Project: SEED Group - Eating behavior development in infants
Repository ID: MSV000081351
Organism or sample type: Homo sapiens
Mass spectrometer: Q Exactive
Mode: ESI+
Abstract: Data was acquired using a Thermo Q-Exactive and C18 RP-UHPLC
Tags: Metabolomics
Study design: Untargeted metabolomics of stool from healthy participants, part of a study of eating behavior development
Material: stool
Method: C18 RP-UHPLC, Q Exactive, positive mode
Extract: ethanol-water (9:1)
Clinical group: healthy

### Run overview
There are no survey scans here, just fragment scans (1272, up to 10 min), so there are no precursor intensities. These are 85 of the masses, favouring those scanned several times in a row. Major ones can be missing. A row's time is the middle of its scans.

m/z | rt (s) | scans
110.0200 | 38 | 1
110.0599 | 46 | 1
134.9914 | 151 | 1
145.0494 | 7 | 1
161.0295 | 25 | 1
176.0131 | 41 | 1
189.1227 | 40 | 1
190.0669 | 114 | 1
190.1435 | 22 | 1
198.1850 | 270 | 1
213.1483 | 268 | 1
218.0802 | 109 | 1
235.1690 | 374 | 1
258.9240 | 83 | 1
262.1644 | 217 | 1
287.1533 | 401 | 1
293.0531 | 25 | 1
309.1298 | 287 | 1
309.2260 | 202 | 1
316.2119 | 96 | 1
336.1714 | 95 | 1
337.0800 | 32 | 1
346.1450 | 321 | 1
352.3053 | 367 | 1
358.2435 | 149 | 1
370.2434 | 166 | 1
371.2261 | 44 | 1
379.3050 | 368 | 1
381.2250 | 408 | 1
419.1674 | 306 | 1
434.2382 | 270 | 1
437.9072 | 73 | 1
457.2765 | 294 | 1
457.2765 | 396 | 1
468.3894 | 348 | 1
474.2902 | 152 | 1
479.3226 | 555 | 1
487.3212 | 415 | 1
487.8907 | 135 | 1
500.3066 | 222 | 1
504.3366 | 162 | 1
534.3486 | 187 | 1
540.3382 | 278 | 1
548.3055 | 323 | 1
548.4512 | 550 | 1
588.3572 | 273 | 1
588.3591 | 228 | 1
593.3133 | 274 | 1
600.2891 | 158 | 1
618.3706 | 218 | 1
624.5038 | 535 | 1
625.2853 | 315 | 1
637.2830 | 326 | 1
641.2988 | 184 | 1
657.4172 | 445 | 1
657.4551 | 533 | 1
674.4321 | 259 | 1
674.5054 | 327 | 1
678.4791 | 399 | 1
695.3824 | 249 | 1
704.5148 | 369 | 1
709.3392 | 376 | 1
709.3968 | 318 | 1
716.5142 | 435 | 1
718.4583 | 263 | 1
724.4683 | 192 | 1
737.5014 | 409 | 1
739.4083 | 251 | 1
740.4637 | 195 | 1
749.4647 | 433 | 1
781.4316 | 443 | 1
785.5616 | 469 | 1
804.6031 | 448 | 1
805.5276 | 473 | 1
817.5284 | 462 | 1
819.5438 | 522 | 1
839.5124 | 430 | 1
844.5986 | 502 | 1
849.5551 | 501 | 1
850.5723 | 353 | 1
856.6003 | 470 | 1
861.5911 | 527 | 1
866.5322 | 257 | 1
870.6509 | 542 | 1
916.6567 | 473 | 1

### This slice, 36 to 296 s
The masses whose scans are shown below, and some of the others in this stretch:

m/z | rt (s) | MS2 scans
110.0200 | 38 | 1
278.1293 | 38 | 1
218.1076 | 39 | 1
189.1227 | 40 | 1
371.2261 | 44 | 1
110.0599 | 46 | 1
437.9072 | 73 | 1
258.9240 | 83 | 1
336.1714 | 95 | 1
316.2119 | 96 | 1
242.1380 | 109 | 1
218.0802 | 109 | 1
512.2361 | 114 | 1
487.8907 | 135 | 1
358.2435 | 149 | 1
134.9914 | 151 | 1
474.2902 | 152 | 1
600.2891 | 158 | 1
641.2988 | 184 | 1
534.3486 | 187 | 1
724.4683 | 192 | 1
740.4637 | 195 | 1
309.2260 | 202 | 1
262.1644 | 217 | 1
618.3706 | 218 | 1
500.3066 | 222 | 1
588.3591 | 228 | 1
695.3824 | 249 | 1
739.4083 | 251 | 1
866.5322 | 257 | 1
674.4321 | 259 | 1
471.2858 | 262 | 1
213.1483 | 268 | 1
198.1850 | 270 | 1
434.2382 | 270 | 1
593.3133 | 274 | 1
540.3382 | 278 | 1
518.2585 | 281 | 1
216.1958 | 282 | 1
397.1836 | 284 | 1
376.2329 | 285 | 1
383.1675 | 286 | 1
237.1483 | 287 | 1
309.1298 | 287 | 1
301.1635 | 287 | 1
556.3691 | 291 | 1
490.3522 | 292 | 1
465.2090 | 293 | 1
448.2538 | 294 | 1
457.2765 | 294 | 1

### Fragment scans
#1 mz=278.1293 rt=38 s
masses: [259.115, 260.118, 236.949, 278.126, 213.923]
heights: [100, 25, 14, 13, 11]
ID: Ion formula probably C12H21N3NaOS+. This ion alone may not settle the call. Some main peaks are unassigned, so the spectrum may be mixed.

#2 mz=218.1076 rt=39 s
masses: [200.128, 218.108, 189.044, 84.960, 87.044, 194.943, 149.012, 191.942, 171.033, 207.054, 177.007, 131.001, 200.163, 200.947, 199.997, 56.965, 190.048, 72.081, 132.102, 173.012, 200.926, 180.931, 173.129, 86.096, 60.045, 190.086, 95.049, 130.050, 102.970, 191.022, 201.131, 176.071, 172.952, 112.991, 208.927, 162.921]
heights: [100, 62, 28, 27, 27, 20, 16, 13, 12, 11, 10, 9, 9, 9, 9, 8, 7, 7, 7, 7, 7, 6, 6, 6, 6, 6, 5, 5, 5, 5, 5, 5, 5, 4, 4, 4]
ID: By mass alone: 173.129 C8H17N2O2+, 72.081 C4H10N+, 60.045 C2H6NO+. No formula scored well. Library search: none.

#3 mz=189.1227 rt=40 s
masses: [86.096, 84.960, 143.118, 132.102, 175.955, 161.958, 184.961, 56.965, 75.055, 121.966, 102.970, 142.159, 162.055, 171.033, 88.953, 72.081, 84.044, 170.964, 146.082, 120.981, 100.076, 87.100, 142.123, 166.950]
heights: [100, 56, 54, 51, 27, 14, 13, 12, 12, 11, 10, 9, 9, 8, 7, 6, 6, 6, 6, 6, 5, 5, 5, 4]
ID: C8H17N2O3+; most likely C8H16N2O3 as [M+H]+. No structure assigned. Class: Carboxylic acids and derivatives. This scan alone may not settle the call.
Structure candidates for C8H16N2O3 [M+H]+, most likely first: Gly-Leu, CC(C)CC(NC(=O)CN)C(=O)O, p=9%; Gly-Ile, CCC(C)C(NC(=O)CN)C(=O)O, p=6%; H-Gly-NLE-OH, CCCCC(NC(=O)CN)C(=O)O, p=4%; something else, p=81%
Peak formulas, by exact mass: 146.082 = C6H12NO3+ loss of C2H5N; 143.118 = C7H15N2O+ loss of CH2O2; 132.102 = C6H14NO2+ loss of C2H3NO; 100.076 = C5H10NO+ loss of C3H7NO2; 86.096 = C5H12N+; 84.044 = C4H6NO+; 75.055 = C2H7N2O+; 72.081 = C4H10N+

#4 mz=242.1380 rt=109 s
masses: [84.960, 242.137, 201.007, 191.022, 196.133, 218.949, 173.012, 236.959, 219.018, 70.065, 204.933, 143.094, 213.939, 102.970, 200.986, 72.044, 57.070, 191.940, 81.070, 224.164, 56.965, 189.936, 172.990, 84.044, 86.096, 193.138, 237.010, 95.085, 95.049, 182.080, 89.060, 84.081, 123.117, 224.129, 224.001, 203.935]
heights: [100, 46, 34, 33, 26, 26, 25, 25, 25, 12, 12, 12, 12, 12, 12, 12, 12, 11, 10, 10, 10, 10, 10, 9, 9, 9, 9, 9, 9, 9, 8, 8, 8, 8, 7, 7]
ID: Ion formula probably C12H20NO4+. This scan alone may not settle the call. Some main peaks are unassigned, so the spectrum may be mixed.

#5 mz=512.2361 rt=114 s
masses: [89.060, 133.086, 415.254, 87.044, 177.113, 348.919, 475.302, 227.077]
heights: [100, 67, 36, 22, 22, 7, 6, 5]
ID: Likely O=S(=O)(O)OCCOCCOCCOCCOCCOCCOCCOCCOCCO (C18H38O13S, [M+NH4]+). Class: Organic sulfuric acids and derivatives.
Structure candidates for C18H38O13S [M+NH4]+, most likely first: O=S(=O)(O)OCCOCCOCCOCCOCCOCCOCCOCCOCCO, p=70%; something else, p=30%
Peak formulas, by exact mass: 415.254 = C18H39O10+ (piece *OCCOCCOCCOCCOCCOCCOCCOCCOCCO); 177.113 = C8H17O4+ (piece *CCOCCOCCOCCO); 89.060 = C4H9O2+ (piece *CCOCCO); 87.044 = C4H7O2+

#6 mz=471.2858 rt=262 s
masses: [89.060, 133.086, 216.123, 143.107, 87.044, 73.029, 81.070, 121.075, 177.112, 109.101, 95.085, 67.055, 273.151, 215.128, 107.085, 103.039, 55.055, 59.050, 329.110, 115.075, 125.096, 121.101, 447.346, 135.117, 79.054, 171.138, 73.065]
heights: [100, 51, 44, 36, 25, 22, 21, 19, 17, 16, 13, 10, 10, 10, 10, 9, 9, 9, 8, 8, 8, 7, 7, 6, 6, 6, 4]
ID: By mass alone: 143.107 C8H15O2+, 135.117 C10H15+, 125.096 C8H13O+, 121.101 C9H13+, 121.075 C7H9N2+, 115.075 C6H11O2+, 109.101 C8H13+, 107.085 C8H11+, 103.039 C4H7O3+, 95.085 C7H11+, 89.060 C4H9O2+, 87.044 C4H7O2+, 81.070 C6H9+, 79.054 C6H7+, 73.029 C3H5O2+, 67.055 C5H7+, 59.050 C3H7O+, 55.055 C4H7+. Commonly read as 89.060 (polyethylene glycol unit), though other structures fit. No formula scored well. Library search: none.

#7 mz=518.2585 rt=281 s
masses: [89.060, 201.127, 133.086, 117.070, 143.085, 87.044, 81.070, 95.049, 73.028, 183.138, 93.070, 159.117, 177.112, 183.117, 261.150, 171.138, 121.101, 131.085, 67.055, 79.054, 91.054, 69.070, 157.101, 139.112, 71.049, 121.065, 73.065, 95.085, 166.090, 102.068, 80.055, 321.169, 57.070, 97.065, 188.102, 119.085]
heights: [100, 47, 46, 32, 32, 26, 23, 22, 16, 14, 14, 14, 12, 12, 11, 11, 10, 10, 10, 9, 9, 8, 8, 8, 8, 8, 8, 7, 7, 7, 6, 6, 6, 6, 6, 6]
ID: C24H40NO11+; most likely C24H36O11 as [M+NH4]+. No structure assigned.
Peak formulas, by exact mass: 321.169 = C18H25O5+; 261.150 = C19H19N+•; 201.127 = C14H17O+; 183.138 = C11H19O2+; 183.117 = C14H15+; 177.112 = C8H17O4+; 171.138 = C10H19O2+; 159.117 = C12H15+; 157.101 = C12H13+; 143.085 = C11H11+; 139.112 = C9H15O+; 131.085 = C10H11+; 121.101 = C9H13+; 121.065 = C8H9O+; 119.085 = C9H11+; 117.070 = C9H9+; 97.065 = C6H9O+; 95.085 = C7H11+; 95.049 = C6H7O+; 93.070 = C7H9+; 91.054 = C7H7+; 89.060 = C4H9O2+; 87.044 = C4H7O2+; 81.070 = C6H9+; 79.054 = C6H7+; 73.065 = C4H9O+; 73.028 = C3H5O2+; 71.049 = C4H7O+; 69.070 = C5H9+; 67.055 = C5H7+; 57.070 = C4H9+

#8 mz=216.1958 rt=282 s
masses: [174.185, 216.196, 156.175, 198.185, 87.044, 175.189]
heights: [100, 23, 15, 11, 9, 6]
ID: The ion is C12H26NO2+. Class: Carboxylic acids and derivatives.
Peak formulas, by exact mass: 216.196 = C12H26NO2+ precursor; 198.185 = C12H24NO+ loss of H2O; 174.185 = C10H24NO+ loss of C2H2O; 156.175 = C10H22N+ loss of C2H4O2; 87.044 = C4H7O2+

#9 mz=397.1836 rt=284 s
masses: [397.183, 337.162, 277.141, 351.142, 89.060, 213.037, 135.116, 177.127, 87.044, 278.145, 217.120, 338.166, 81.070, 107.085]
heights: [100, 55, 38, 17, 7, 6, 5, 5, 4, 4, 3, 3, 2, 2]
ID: C18H30NaO8+; most likely C18H30O8 as [M+Na]+. No structure assigned.
Peak formulas, by exact mass: 397.183 = C18H30NaO8+ precursor; 351.142 = C16H24NaO7+ loss of C2H6O; 337.162 = C16H26NaO6+ loss of C2H4O2; 277.141 = C14H22NaO4+; 217.120 = C12H18NaO2+; 213.037 = C7H10NaO6+; 177.127 = C12H17O+; 135.116 = C10H15+; 107.085 = C8H11+; 89.060 = C4H9O2+; 87.044 = C4H7O2+; 81.070 = C6H9+

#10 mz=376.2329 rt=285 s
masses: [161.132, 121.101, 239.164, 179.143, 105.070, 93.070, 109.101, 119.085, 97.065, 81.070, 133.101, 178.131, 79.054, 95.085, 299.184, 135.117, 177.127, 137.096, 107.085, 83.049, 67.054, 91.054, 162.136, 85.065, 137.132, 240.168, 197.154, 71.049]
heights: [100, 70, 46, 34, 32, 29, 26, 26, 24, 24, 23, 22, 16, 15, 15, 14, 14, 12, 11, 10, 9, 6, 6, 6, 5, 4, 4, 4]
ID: C18H34NO7+; most likely C18H30O7 as [M+NH4]+. No structure assigned.
Peak formulas, by exact mass: 299.184 = C16H27O5+ loss of C2H7NO2; 239.164 = C14H23O3+; 197.154 = C12H21O2+; 179.143 = C12H19O+; 177.127 = C12H17O+; 161.132 = C12H17+; 137.132 = C10H17+; 137.096 = C9H13O+; 135.117 = C10H15+; 121.101 = C9H13+; 119.085 = C9H11+; 109.101 = C8H13+; 107.085 = C8H11+; 105.070 = C8H9+; 97.065 = C6H9O+; 95.085 = C7H11+; 93.070 = C7H9+; 91.054 = C7H7+; 85.065 = C5H9O+; 83.049 = C5H7O+; 81.070 = C6H9+; 79.054 = C6H7+; 71.049 = C4H7O+; 67.054 = C5H7+

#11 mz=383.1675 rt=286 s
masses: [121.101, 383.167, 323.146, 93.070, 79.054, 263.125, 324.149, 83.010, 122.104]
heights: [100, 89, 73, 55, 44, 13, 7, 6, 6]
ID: C17H28NaO8+; most likely C17H28O8 as [M+Na]+. No structure assigned. Class: Carboxylic acids and derivatives.
Structure candidates for C17H28O8 [M+Na]+, most likely first: 4,6,8-triacetyloxynonan-2-yl acetate, CC(=O)OC(C)CC(CC(CC(C)OC(C)=O)OC(C)=O)OC(C)=O, p=6%; [(2R,3R,4R,5S)-3,4,5-triacetyloxynonan-2-yl] acetate, CCCCC(OC(C)=O)C(OC(C)=O)C(OC(C)=O)C(C)OC(C)=O, p=4%; something else, p=90%
Peak formulas, by exact mass: 383.167 = C17H28NaO8+ precursor; 323.146 = C15H24NaO6+ loss of C2H4O2; 263.125 = C13H20NaO4+; 121.101 = C9H13+; 93.070 = C7H9+; 83.010 = C2H4NaO2+; 79.054 = C6H7+

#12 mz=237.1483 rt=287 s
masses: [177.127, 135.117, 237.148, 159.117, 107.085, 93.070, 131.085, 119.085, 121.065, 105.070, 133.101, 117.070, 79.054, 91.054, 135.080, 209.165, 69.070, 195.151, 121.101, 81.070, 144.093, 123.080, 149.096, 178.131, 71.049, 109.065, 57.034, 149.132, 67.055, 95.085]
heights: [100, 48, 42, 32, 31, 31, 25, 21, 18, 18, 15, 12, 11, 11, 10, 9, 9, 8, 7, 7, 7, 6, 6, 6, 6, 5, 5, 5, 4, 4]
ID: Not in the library, but it fragments like Jasmonic acid (CCC=CCC1C(=O)CCC1CC(=O)O) offset by +26.0157 = +C2H2. That gives C14H20O3 ([M+H]+). The link is tentative.
Peak formulas, by exact mass: 237.148 = C14H21O3+ precursor; 177.127 = C12H17O+ loss of C2H4O2; 159.117 = C12H15+ loss of C2H6O3; 149.132 = C11H17+ loss of C3H4O3; 149.096 = C10H13O+ loss of C4H8O2; 135.117 = C10H15+; 135.080 = C9H11O+; 131.085 = C10H11+; 123.080 = C8H11O+; 121.101 = C9H13+; 121.065 = C8H9O+; 119.085 = C9H11+; 117.070 = C9H9+; 109.065 = C7H9O+; 107.085 = C8H11+; 105.070 = C8H9+; 95.085 = C7H11+; 93.070 = C7H9+; 91.054 = C7H7+; 81.070 = C6H9+; 79.054 = C6H7+; 71.049 = C4H7O+; 69.070 = C5H9+; 67.055 = C5H7+; 57.034 = C3H5O+

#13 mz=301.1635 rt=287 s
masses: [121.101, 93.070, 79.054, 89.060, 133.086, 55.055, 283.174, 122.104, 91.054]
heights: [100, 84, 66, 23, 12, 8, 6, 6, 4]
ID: C15H25O6+; most likely C15H24O6 as [M+H]+. No structure assigned.
Peak formulas, by exact mass: 121.101 = C9H13+; 93.070 = C7H9+; 91.054 = C7H7+; 89.060 = C4H9O2+; 79.054 = C6H7+; 55.055 = C4H7+

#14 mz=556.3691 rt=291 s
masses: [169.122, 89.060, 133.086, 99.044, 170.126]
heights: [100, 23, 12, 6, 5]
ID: C26H54NO11+; most likely C26H50O11 as [M+NH4]+. No structure assigned.
Structure candidates for C26H50O11 [M+NH4]+, most likely first: C=CCCCCCC(=O)OCCOCCOCCOCCOCCOCCOCCOCCOCCO (in silico), p=10%; something else, p=90%
Peak formulas, by exact mass: 169.122 = C10H17O2+; 99.044 = C5H7O2+; 89.060 = C4H9O2+

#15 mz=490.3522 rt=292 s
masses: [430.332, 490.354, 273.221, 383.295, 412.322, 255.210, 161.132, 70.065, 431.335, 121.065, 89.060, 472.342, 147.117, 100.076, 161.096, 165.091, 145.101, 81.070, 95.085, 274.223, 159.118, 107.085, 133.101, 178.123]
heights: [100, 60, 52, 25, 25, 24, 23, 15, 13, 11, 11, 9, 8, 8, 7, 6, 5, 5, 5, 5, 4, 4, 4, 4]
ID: The ion is C29H48NO5+. Class: Steroids and steroid derivatives.
Peak formulas, by exact mass: 490.354 = C29H48NO5+ precursor; 472.342 = C29H46NO4+ loss of H2O; 430.332 = C27H44NO3+ loss of C2H4O2; 412.322 = C27H42NO2+ loss of C2H6O3; 383.295 = C26H39O2+; 273.221 = C19H29O+; 255.210 = C19H27+; 178.123 = C11H16NO+; 165.091 = C10H13O2+; 161.132 = C12H17+; 161.096 = C11H13O+; 159.118 = C12H15+; 147.117 = C11H15+; 145.101 = C11H13+; 121.065 = C8H9O+; 107.085 = C8H11+; 100.076 = C5H10NO+; 95.085 = C7H11+; 81.070 = C6H9+; 70.065 = C4H8N+

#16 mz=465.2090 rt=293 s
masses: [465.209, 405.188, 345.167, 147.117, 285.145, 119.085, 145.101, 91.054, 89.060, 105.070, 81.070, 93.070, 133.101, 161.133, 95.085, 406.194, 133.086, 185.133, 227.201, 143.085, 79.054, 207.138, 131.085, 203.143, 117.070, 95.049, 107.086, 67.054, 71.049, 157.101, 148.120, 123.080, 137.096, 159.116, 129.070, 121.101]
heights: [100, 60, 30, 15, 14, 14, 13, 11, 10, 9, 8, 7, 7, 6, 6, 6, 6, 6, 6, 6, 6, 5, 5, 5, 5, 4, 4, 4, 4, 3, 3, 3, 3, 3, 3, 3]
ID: C22H34NaO9+; most likely C22H34O9 as [M+Na]+. No structure assigned.
Peak formulas, by exact mass: 465.209 = C22H34NaO9+ precursor; 405.188 = C20H30NaO7+ loss of C2H4O2; 345.167 = C18H26NaO5+; 285.145 = C16H22NaO3+; 227.201 = C14H27O2+; 207.138 = C13H19O2+; 203.143 = C14H19O+; 185.133 = C14H17+; 161.133 = C12H17+; 159.116 = C12H15+; 157.101 = C12H13+; 147.117 = C11H15+; 145.101 = C11H13+; 143.085 = C11H11+; 137.096 = C9H13O+; 131.085 = C10H11+; 129.070 = C10H9+; 123.080 = C8H11O+; 121.101 = C9H13+; 119.085 = C9H11+; 117.070 = C9H9+; 107.086 = C8H11+; 105.070 = C8H9+; 95.085 = C7H11+; 95.049 = C6H7O+; 93.070 = C7H9+; 91.054 = C7H7+; 89.060 = C4H9O2+; 81.070 = C6H9+; 79.054 = C6H7+; 71.049 = C4H7O+; 67.054 = C5H7+

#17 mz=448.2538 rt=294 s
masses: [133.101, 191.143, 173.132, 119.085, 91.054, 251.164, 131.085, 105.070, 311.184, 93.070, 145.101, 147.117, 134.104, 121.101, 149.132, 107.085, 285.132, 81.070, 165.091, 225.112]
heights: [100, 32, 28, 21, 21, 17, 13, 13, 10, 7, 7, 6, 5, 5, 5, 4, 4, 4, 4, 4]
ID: C21H38NO9+; most likely C21H34O9 as [M+NH4]+. No structure assigned.
Peak formulas, by exact mass: 311.184 = C17H27O5+; 285.132 = C14H21O6+; 251.164 = C15H23O3+; 225.112 = C12H17O4+; 191.143 = C13H19O+; 173.132 = C13H17+; 165.091 = C10H13O2+; 149.132 = C11H17+; 147.117 = C11H15+; 145.101 = C11H13+; 131.085 = C10H11+; 121.101 = C9H13+; 119.085 = C9H11+; 107.085 = C8H11+; 105.070 = C8H9+; 93.070 = C7H9+; 91.054 = C7H7+; 81.070 = C6H9+

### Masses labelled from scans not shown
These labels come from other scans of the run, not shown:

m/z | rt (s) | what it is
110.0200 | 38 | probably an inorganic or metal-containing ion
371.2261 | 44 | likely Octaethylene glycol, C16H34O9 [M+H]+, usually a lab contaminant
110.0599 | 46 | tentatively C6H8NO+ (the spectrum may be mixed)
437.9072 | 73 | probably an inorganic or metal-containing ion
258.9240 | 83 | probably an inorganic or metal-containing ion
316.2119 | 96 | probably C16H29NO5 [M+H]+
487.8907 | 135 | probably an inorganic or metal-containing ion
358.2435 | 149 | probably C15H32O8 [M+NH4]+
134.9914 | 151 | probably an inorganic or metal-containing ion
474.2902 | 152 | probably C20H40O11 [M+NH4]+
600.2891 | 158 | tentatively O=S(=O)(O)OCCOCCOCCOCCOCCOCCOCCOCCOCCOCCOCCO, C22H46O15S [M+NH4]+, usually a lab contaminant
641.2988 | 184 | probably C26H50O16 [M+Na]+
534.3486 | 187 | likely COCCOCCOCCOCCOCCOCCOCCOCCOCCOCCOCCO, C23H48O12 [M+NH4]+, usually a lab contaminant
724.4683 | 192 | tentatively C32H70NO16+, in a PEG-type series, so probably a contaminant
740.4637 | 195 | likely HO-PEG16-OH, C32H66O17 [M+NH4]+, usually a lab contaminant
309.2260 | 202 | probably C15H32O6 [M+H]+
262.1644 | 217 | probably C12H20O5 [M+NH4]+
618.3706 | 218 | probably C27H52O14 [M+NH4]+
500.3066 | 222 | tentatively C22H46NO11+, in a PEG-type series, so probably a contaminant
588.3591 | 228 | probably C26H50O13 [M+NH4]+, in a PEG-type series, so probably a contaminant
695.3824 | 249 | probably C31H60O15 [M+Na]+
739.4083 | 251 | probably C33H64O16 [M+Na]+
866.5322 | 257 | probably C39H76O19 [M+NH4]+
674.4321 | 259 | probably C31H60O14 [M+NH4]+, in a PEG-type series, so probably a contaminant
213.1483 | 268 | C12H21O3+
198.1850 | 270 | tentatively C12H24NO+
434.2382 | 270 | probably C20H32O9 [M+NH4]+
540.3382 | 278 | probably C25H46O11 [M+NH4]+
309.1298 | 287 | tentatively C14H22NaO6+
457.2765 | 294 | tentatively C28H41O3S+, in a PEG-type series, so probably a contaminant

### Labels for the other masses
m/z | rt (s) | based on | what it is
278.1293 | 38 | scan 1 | tentatively C12H21N3NaOS+ (the spectrum may be mixed)
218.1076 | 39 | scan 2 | unknown
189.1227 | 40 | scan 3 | probably C8H16N2O3 [M+H]+
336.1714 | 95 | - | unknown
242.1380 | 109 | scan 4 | tentatively C12H20NO4+ (the spectrum may be mixed)
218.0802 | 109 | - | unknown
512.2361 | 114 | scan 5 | likely O=S(=O)(O)OCCOCCOCCOCCOCCOCCOCCOCCOCCO, C18H38O13S [M+NH4]+, usually a lab contaminant
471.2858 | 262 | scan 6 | unknown
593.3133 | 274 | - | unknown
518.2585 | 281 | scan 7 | probably C24H36O11 [M+NH4]+
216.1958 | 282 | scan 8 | C12H26NO2+
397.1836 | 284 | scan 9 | probably C18H30O8 [M+Na]+
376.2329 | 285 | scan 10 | probably C18H30O7 [M+NH4]+
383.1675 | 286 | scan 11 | probably C17H28O8 [M+Na]+
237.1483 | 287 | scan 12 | probably C14H20O3 [M+H]+
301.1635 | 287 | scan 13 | probably C15H24O6 [M+H]+
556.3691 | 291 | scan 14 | probably C26H50O11 [M+NH4]+
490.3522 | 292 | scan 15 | C29H48NO5+
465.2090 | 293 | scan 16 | probably C22H34O9 [M+Na]+
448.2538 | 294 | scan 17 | probably C21H34O9 [M+NH4]+